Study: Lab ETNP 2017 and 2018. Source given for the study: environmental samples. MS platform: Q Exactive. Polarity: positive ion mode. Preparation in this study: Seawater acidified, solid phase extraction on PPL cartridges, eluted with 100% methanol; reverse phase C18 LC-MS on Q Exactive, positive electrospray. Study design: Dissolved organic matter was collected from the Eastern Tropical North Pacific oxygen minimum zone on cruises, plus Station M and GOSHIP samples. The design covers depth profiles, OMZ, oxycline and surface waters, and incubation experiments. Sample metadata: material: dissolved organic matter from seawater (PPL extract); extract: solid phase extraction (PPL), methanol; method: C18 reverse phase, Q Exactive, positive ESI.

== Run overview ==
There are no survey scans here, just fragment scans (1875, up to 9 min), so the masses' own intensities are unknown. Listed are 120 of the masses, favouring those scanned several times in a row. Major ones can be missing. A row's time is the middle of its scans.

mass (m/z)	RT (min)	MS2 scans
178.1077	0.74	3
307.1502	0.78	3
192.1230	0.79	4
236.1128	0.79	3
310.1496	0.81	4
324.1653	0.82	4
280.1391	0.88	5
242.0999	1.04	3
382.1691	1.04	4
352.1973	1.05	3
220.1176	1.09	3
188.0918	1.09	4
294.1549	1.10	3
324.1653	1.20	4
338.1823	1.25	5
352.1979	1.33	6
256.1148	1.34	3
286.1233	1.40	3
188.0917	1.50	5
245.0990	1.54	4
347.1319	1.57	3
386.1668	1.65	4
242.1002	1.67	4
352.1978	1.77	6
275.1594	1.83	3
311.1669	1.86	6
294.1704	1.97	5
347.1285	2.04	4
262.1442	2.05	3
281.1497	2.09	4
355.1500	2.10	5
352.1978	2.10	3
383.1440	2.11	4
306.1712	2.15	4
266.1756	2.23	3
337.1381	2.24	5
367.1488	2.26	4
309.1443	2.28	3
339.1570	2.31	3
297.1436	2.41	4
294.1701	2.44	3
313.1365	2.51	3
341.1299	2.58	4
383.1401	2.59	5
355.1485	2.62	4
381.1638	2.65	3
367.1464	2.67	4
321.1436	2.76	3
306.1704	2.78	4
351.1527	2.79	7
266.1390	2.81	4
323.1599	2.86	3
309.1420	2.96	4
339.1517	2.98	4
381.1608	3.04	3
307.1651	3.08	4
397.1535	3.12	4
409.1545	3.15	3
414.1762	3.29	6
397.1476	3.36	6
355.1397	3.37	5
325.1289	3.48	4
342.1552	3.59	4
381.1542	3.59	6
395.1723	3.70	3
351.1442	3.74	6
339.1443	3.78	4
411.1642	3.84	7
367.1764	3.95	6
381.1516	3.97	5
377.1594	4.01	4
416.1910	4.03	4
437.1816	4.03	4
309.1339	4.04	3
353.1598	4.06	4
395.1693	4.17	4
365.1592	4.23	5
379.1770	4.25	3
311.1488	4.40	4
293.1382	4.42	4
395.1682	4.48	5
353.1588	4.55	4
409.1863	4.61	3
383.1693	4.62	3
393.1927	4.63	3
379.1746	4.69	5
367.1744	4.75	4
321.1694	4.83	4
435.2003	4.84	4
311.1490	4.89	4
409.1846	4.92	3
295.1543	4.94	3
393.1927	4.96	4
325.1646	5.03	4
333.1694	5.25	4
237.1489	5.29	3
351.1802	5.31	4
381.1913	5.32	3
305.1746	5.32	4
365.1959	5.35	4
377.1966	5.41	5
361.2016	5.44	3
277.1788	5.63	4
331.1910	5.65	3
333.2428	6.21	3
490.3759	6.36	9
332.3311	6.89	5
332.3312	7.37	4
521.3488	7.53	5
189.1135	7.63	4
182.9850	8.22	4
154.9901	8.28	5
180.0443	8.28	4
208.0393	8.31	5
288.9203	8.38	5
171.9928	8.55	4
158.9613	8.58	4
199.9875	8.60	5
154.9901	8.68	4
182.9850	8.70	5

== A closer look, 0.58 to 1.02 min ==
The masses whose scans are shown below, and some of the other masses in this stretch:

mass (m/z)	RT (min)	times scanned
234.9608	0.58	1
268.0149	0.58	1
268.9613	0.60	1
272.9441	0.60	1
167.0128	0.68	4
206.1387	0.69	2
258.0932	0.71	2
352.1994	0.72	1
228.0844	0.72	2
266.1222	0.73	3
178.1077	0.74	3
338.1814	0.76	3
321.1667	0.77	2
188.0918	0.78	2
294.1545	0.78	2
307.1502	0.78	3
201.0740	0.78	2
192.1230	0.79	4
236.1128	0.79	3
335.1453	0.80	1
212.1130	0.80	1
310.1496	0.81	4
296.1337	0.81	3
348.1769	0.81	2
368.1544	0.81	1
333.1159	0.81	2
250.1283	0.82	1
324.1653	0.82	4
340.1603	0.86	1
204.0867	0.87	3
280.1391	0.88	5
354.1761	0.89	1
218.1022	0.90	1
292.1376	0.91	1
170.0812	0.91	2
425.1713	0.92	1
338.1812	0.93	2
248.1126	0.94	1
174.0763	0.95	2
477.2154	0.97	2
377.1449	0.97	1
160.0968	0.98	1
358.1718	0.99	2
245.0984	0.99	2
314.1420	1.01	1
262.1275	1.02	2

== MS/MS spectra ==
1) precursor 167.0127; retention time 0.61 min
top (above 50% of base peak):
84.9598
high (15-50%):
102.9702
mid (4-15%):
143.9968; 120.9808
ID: Likely inorganic or metal-containing ion. Confidence 0.80.

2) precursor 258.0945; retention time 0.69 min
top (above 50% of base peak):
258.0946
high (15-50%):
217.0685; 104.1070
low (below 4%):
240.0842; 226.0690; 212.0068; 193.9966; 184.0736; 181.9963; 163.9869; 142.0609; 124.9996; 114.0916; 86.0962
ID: [M+Na]+ of C9H17NO6; a weak lead is Methyl 2-acetamido-2-deoxy-glucopyranoside, COC1OC(CO)C(O)C(O)C1NC(C)=O or something close to it. Confidence 0.69. Likely class: Organooxygen compounds. Another ion of the same compound would help confirm this.
Peaks:
258.0946 = precursor
240.0842 = C9H15NNaO5+
226.0690 = C8H13NNaO5+
217.0685 = C7H14NaO6+
114.0916 = C6H12NO+
104.1070 = C5H14NO+
86.0962 = C5H12N+

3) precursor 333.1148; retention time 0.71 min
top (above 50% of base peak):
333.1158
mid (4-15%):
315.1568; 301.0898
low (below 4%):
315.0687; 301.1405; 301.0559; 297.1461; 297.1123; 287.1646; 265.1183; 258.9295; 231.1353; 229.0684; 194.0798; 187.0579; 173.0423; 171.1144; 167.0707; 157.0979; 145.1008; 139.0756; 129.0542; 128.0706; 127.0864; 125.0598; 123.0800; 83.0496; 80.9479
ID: Mass differences fit C6H10O4 to 187.0579. Small ions: 167.0707 C9H11O3+, 145.1008 C11H13+, 139.0756 C8H11O2+, 128.0706 C6H10NO2+, 127.0864 C6H11N2O+, 125.0598 C7H9O2+, 83.0496 C5H7O+. Formula: undetermined. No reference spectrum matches.

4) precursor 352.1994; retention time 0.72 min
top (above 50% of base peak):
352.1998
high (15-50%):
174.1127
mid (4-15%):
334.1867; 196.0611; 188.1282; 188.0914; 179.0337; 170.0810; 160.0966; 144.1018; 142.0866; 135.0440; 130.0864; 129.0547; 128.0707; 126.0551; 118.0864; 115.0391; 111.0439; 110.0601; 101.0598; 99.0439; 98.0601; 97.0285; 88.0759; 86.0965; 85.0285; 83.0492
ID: Small ions: 174.1127 C8H16NO3+, 160.0966 C7H14NO3+, 144.1018 C7H14NO2+, 142.0866 C7H12NO2+, 130.0864 C6H12NO2+, 129.0547 C6H9O3+, 128.0707 C6H10NO2+, 126.0551 C6H8NO2+, 118.0864 C5H12NO2+, 115.0391 C5H7O3+, 111.0439 C6H7O2+, 110.0601 C6H8NO+, 101.0598 C5H9O2+, 99.0439 C5H7O2+, 98.0601 C5H8NO+, 97.0285 C5H5O2+, 88.0759 C4H10NO+, 86.0965 C5H12N+, 85.0285 C4H5O2+, 83.0492 C5H7O+. Commonly read as 86.0965 (leucine or isoleucine immonium), though other structures fit. Formula: undetermined. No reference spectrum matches.

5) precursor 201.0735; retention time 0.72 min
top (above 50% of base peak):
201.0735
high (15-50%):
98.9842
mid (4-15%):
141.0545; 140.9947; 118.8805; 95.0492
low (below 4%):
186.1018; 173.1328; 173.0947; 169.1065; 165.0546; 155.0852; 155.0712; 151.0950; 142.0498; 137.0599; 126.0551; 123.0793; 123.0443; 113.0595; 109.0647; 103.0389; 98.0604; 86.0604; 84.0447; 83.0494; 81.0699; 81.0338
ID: Best ion formula, uncertain: C7H14NaO5+. This spectrum alone may not be enough to confirm it. Confidence 0.74.
Peaks:
201.0735 = precursor
141.0545 = C7H9O3+
123.0443 = C7H7O2+
113.0595 = C6H9O2+
109.0647 = C7H9O+
103.0389 = C4H7O3+
95.0492 = C6H7O+
83.0494 = C5H7O+
81.0699 = C6H9+
81.0338 = C5H5O+

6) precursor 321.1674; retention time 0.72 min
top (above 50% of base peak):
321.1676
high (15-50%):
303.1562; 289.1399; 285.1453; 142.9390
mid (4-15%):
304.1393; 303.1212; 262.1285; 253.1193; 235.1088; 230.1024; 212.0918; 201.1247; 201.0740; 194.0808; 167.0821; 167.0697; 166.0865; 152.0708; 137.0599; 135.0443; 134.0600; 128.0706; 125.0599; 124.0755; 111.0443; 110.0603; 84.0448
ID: Best ion formula, uncertain: C16H26NaO5+. This spectrum alone may not be enough to confirm it. Confidence 0.62.
Peaks:
321.1676 = precursor
303.1562 = C16H24NaO4+
289.1399 = C15H22NaO4+
201.1247 = C12H18NaO+
201.0740 = C7H14NaO5+
167.0697 = C9H11O3+
137.0599 = C8H9O2+
135.0443 = C8H7O2+
125.0599 = C7H9O2+
111.0443 = C6H7O2+

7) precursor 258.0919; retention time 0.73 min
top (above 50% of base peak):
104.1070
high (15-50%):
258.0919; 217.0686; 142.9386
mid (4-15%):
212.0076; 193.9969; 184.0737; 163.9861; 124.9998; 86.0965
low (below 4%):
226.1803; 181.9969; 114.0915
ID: Small ions: 104.1070 C5H14NO+, 86.0965 C5H12N+. Commonly read as 104.1070 (choline), though other structures fit. Formula: undetermined. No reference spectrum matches.

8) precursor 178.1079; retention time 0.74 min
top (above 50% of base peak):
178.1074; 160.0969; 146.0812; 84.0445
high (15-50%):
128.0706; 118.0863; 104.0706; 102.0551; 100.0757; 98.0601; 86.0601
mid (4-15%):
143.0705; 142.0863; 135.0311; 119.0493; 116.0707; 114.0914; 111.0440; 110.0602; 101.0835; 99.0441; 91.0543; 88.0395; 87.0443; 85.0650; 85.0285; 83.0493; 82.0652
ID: Ion C7H16NO4+, likely [M+H]+ of C7H15NO4; structure open. Confidence 0.89.
Peaks:
178.1074 = precursor
160.0969 = C7H14NO3+
146.0812 = C6H12NO3+
143.0705 = C7H11O3+
142.0863 = C7H12NO2+
128.0706 = C6H10NO2+
118.0863 = C5H12NO2+
116.0707 = C5H10NO2+
114.0914 = C6H12NO+
111.0440 = C6H7O2+
110.0602 = C6H8NO+
104.0706 = C4H10NO2+
102.0551 = C4H8NO2+
100.0757 = C5H10NO+
99.0441 = C5H7O2+
98.0601 = C5H8NO+
88.0395 = C3H6NO2+
87.0443 = C4H7O2+
86.0601 = C4H8NO+
85.0650 = C5H9O+
85.0285 = C4H5O2+
84.0445 = C4H6NO+
83.0493 = C5H7O+
82.0652 = C5H8N+

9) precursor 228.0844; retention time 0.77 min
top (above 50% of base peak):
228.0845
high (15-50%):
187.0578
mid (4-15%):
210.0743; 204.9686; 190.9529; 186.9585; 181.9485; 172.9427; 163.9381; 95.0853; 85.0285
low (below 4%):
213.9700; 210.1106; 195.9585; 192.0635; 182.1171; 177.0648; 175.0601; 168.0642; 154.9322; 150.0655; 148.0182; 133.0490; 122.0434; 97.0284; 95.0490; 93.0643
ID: Ion C8H15NNaO5+, likely [M+Na]+ of C8H15NO5; structure open.

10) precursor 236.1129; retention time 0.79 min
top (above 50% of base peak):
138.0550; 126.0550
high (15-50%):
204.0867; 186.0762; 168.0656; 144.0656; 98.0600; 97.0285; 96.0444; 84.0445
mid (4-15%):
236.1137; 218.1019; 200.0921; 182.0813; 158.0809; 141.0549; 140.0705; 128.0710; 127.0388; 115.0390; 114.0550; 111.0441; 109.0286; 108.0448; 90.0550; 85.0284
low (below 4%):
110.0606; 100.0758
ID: [M+H]+ of C9H17NO6; probably Methyl 2-acetamido-2-deoxy-glucopyranoside, COC1OC(CO)C(O)C(O)C1NC(C)=O or a near isomer. Confidence 0.77. Likely class: Organooxygen compounds.
Peaks:
236.1137 = precursor
218.1019 = C9H16NO5+
204.0867 = C8H14NO5+
200.0921 = C9H14NO4+
186.0762 = C8H12NO4+
182.0813 = C9H12NO3+
168.0656 = C8H10NO3+
158.0809 = C7H12NO3+
144.0656 = C6H10NO3+
141.0549 = C7H9O3+
140.0705 = C7H10NO2+
138.0550 = C7H8NO2+
128.0710 = C6H10NO2+
127.0388 = C6H7O3+
126.0550 = C6H8NO2+
115.0390 = C5H7O3+
114.0550 = C5H8NO2+
111.0441 = C6H7O2+
109.0286 = C6H5O2+
108.0448 = C6H6NO+
98.0600 = C5H8NO+
97.0285 = C5H5O2+
96.0444 = C5H6NO+
90.0550 = C3H8NO2+
85.0284 = C4H5O2+
84.0445 = C4H6NO+

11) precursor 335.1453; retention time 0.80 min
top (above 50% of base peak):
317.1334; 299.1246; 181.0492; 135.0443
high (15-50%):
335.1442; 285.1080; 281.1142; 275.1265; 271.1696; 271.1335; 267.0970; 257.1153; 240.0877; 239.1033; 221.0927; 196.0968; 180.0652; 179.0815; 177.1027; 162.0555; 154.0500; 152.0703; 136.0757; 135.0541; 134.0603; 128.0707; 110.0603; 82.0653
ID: Ion C13H23N2O8+, likely [M+H]+ of C13H22N2O8; structure open. Confidence 0.96.
Peaks:
335.1442 = precursor
317.1334 = C13H21N2O7+
299.1246 = C13H19N2O6+
285.1080 = C12H17N2O6+
281.1142 = C13H17N2O5+
267.0970 = C12H15N2O5+
239.1033 = C11H15N2O4+
221.0927 = C11H13N2O3+
196.0968 = C10H14NO3+
181.0492 = C9H9O4+
180.0652 = C9H10NO3+
179.0815 = C9H11N2O2+
177.1027 = C10H13N2O+
162.0555 = C9H8NO2+
154.0500 = C7H8NO3+
152.0703 = C8H10NO2+
136.0757 = C8H10NO+
135.0443 = C8H7O2+
134.0603 = C8H8NO+
128.0707 = C6H10NO2+
110.0603 = C6H8NO+
82.0653 = C5H8N+
Candidates for C13H22N2O8 [M+H]+, with the chance of each:
5,7-Di-N-acetyl-legionaminic acid, CC(=O)NC(C(C)O)C1OC(O)(C(=O)O)CC(O)C1NC(C)=O 0.14
5,7-diacetamido-4,6,8-trihydroxy-2-oxononanoic acid, CC(=O)NC(C(C)O)C(O)C(NC(C)=O)C(O)CC(=O)C(=O)O 0.08
other 0.78

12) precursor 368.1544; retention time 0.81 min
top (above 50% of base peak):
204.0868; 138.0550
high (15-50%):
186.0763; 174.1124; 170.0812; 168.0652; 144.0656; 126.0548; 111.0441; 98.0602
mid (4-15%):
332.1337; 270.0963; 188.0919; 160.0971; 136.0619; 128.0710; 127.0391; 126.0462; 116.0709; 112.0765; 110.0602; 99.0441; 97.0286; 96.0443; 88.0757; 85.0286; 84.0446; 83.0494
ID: Ion C14H26NO10+, likely [M+H]+ of C14H25NO10; structure open. Confidence 0.95.
Peaks:
332.1337 = C14H22NO8+
270.0963 = C12H16NO6+
204.0868 = C8H14NO5+
188.0919 = C8H14NO4+
186.0763 = C8H12NO4+
174.1124 = C8H16NO3+
170.0812 = C8H12NO3+
168.0652 = C8H10NO3+
160.0971 = C7H14NO3+
144.0656 = C6H10NO3+
138.0550 = C7H8NO2+
128.0710 = C6H10NO2+
127.0391 = C6H7O3+
126.0548 = C6H8NO2+
116.0709 = C5H10NO2+
112.0765 = C6H10NO+
111.0441 = C6H7O2+
110.0602 = C6H8NO+
99.0441 = C5H7O2+
98.0602 = C5H8NO+
97.0286 = C5H5O2+
96.0443 = C5H6NO+
88.0757 = C4H10NO+
85.0286 = C4H5O2+
84.0446 = C4H6NO+
83.0494 = C5H7O+

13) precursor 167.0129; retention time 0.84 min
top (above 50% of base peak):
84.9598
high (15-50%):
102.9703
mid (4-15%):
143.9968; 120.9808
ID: Likely inorganic or metal-containing ion. Confidence 0.80.

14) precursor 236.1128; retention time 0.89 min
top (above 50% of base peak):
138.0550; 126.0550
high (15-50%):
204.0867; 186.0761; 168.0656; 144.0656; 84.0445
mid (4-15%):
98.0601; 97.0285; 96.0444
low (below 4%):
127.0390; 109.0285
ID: [M+H]+ of C9H17NO6; probably Methyl 2-acetamido-2-deoxy-glucopyranoside, COC1OC(CO)C(O)C(O)C1NC(C)=O or a near isomer. Confidence 0.78. Likely class: Organooxygen compounds.
Peaks:
204.0867 = C8H14NO5+
186.0761 = C8H12NO4+
168.0656 = C8H10NO3+
144.0656 = C6H10NO3+
138.0550 = C7H8NO2+
126.0550 = C6H8NO2+
98.0601 = C5H8NO+
97.0285 = C5H5O2+
96.0444 = C5H6NO+
84.0445 = C4H6NO+

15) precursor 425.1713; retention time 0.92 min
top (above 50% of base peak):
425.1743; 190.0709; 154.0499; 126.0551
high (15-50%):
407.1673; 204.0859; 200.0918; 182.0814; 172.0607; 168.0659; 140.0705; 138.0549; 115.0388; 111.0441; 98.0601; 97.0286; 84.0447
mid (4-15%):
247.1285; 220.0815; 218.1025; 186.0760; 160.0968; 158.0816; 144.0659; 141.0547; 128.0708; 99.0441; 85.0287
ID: Small ions: 168.0659 C8H10NO3+, 160.0968 C7H14NO3+, 158.0816 C7H12NO3+, 154.0499 C7H8NO3+, 144.0659 C6H10NO3+, 141.0547 C7H9O3+, 140.0705 C7H10NO2+, 138.0549 C7H8NO2+, 128.0708 C6H10NO2+, 126.0551 C6H8NO2+, 115.0388 C5H7O3+, 111.0441 C6H7O2+, 99.0441 C5H7O2+, 98.0601 C5H8NO+, 97.0286 C5H5O2+, 85.0287 C4H5O2+, 84.0447 C4H6NO+. Commonly read as 84.0447 (glutamate or glutamine fragment), though other structures fit. Candidate ion formulas, none certain: C23H25N2O6+, score 0.25. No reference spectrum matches.

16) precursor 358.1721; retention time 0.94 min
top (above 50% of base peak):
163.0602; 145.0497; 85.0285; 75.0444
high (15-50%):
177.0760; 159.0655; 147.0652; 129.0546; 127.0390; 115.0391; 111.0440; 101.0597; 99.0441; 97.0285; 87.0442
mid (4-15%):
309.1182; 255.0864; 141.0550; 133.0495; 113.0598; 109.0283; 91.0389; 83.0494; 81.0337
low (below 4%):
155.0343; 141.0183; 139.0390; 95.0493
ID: Ion C13H28NO10+, likely [M+NH4]+ of C13H24O10; structure open. Confidence 1.00. Likely class: Organooxygen compounds.
Peaks:
309.1182 = C12H21O9+
255.0864 = C12H15O6+
177.0760 = C7H13O5+
163.0602 = C6H11O5+
159.0655 = C7H11O4+
147.0652 = C6H11O4+
145.0497 = C6H9O4+
141.0550 = C7H9O3+
133.0495 = C5H9O4+
129.0546 = C6H9O3+
127.0390 = C6H7O3+
115.0391 = C5H7O3+
113.0598 = C6H9O2+
111.0440 = C6H7O2+
109.0283 = C6H5O2+
101.0597 = C5H9O2+
99.0441 = C5H7O2+
97.0285 = C5H5O2+
91.0389 = C3H7O3+
87.0442 = C4H7O2+
85.0285 = C4H5O2+
83.0494 = C5H7O+
81.0337 = C5H5O+
75.0444 = C3H7O2+

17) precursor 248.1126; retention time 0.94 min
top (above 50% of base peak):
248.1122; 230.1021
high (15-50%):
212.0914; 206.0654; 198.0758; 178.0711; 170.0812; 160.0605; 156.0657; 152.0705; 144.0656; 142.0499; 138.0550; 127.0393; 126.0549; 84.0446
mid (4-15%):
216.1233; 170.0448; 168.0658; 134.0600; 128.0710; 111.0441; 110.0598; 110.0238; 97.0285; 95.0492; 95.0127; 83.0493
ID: Ion C10H18NO6+, likely [M+H]+ of C10H17NO6; structure open. Confidence 0.79.
Peaks:
248.1122 = precursor
230.1021 = C10H16NO5+
212.0914 = C10H14NO4+
206.0654 = C7H12NO6+
198.0758 = C9H12NO4+
178.0711 = C6H12NO5+
170.0812 = C8H12NO3+
170.0448 = C7H8NO4+
168.0658 = C8H10NO3+
160.0605 = C6H10NO4+
156.0657 = C7H10NO3+
152.0705 = C8H10NO2+
144.0656 = C6H10NO3+
142.0499 = C6H8NO3+
138.0550 = C7H8NO2+
134.0600 = C8H8NO+
128.0710 = C6H10NO2+
127.0393 = C6H7O3+
126.0549 = C6H8NO2+
111.0441 = C6H7O2+
110.0598 = C6H8NO+
110.0238 = C5H4NO2+
97.0285 = C5H5O2+
95.0492 = C6H7O+
95.0127 = C5H3O2+
84.0446 = C4H6NO+
83.0493 = C5H7O+

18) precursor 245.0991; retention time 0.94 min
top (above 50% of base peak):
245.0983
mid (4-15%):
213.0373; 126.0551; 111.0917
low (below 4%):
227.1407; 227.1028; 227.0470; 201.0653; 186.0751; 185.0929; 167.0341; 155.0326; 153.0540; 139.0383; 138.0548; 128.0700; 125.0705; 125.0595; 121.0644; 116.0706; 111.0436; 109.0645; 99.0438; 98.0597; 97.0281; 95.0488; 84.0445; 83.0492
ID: Best ion formula, uncertain: C9H18NaO6+. This scan alone may not settle the call.

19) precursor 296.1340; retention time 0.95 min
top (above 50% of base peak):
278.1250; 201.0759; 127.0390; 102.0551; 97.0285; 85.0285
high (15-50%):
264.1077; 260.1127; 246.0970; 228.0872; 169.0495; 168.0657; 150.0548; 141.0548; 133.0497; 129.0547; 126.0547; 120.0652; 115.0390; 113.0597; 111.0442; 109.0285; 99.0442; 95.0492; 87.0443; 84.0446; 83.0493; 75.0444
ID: Best ion formula, uncertain: C11H22NO8+. Confidence 0.78.
Peaks:
264.1077 = C10H18NO7+
260.1127 = C11H18NO6+
246.0970 = C10H16NO6+
228.0872 = C10H14NO5+
201.0759 = C9H13O5+
169.0495 = C8H9O4+
168.0657 = C8H10NO3+
150.0548 = C8H8NO2+
141.0548 = C7H9O3+
133.0497 = C5H9O4+
129.0547 = C6H9O3+
127.0390 = C6H7O3+
126.0547 = C6H8NO2+
120.0652 = C4H10NO3+
115.0390 = C5H7O3+
113.0597 = C6H9O2+
111.0442 = C6H7O2+
109.0285 = C6H5O2+
102.0551 = C4H8NO2+
99.0442 = C5H7O2+
97.0285 = C5H5O2+
95.0492 = C6H7O+
87.0443 = C4H7O2+
85.0285 = C4H5O2+
84.0446 = C4H6NO+
83.0493 = C5H7O+
75.0444 = C3H7O2+

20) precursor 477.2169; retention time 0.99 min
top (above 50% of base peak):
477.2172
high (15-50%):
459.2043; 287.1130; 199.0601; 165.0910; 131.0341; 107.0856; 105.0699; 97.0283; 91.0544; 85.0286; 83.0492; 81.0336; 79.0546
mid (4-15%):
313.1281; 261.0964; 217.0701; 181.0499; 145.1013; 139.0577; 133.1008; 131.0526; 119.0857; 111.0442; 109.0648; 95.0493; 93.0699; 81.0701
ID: Candidate ion formulas, none certain: C22H39O7P2+, score 0.76; C23H33N4O5S+, score 0.11. If right, neutral C22H38O7P2, [M+H]+. Assuming C22H39O7P2+: assigned ions: 459.2043 C22H37O6P2+, 181.0499 C9H9O4+, 165.0910 C10H13O2+, 145.1013 C11H13+, 133.1008 C10H13+, 131.0341 C5H7O4+, 119.0857 C9H11+, 111.0442 C6H7O2+, 109.0648 C7H9O+, 107.0856 C8H11+, 105.0699 C8H9+, 97.0283 C5H5O2+, 95.0493 C6H7O+, 93.0699 C7H9+, 91.0544 C7H7+, 85.0286 C4H5O2+, 83.0492 C5H7O+, 81.0701 C6H9+, 81.0336 C5H5O+, 79.0546 C6H7+. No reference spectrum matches.

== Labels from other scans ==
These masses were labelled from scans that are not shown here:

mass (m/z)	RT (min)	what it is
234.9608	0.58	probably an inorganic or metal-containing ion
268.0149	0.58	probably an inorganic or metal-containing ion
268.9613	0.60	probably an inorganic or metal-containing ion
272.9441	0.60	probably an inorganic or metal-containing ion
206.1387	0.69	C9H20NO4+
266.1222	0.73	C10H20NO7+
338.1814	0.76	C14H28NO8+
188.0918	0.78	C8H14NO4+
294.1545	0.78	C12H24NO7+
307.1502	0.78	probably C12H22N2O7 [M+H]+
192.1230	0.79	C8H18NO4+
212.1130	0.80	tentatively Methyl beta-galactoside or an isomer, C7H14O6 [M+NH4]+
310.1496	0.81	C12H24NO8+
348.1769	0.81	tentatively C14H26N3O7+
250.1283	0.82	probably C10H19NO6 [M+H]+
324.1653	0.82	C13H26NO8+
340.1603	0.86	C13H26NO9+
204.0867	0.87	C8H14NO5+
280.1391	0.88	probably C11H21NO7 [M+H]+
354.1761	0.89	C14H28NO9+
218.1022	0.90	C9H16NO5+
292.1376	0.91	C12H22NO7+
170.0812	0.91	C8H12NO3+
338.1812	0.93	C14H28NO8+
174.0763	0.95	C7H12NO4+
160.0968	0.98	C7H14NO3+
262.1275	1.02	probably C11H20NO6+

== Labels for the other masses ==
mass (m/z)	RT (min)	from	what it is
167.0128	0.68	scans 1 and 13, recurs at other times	probably an inorganic or metal-containing ion (perhaps background, or a peak's tail)
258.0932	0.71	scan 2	tentatively Methyl 2-acetamido-2-deoxy-glucopyranoside or an isomer, C9H17NO6 [M+Na]+
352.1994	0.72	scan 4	no label
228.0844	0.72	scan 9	probably C8H15NO5 [M+Na]+
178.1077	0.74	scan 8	probably C7H15NO4 [M+H]+
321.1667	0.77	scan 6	tentatively C16H26NaO5+
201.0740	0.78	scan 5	tentatively C7H14NaO5+
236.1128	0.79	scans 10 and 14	likely Methyl 2-acetamido-2-deoxy-glucopyranoside or an isomer, C9H17NO6 [M+H]+
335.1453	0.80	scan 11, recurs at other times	probably C13H22N2O8 [M+H]+ (perhaps background, or a peak's tail)
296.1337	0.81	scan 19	tentatively C11H22NO8+
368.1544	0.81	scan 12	probably C14H25NO10 [M+H]+
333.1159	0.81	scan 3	no label
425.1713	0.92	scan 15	no label
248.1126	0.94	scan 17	probably C10H17NO6 [M+H]+
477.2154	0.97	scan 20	no label
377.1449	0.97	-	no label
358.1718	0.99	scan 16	probably C13H24O10 [M+NH4]+
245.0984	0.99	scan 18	tentatively C9H18NaO6+
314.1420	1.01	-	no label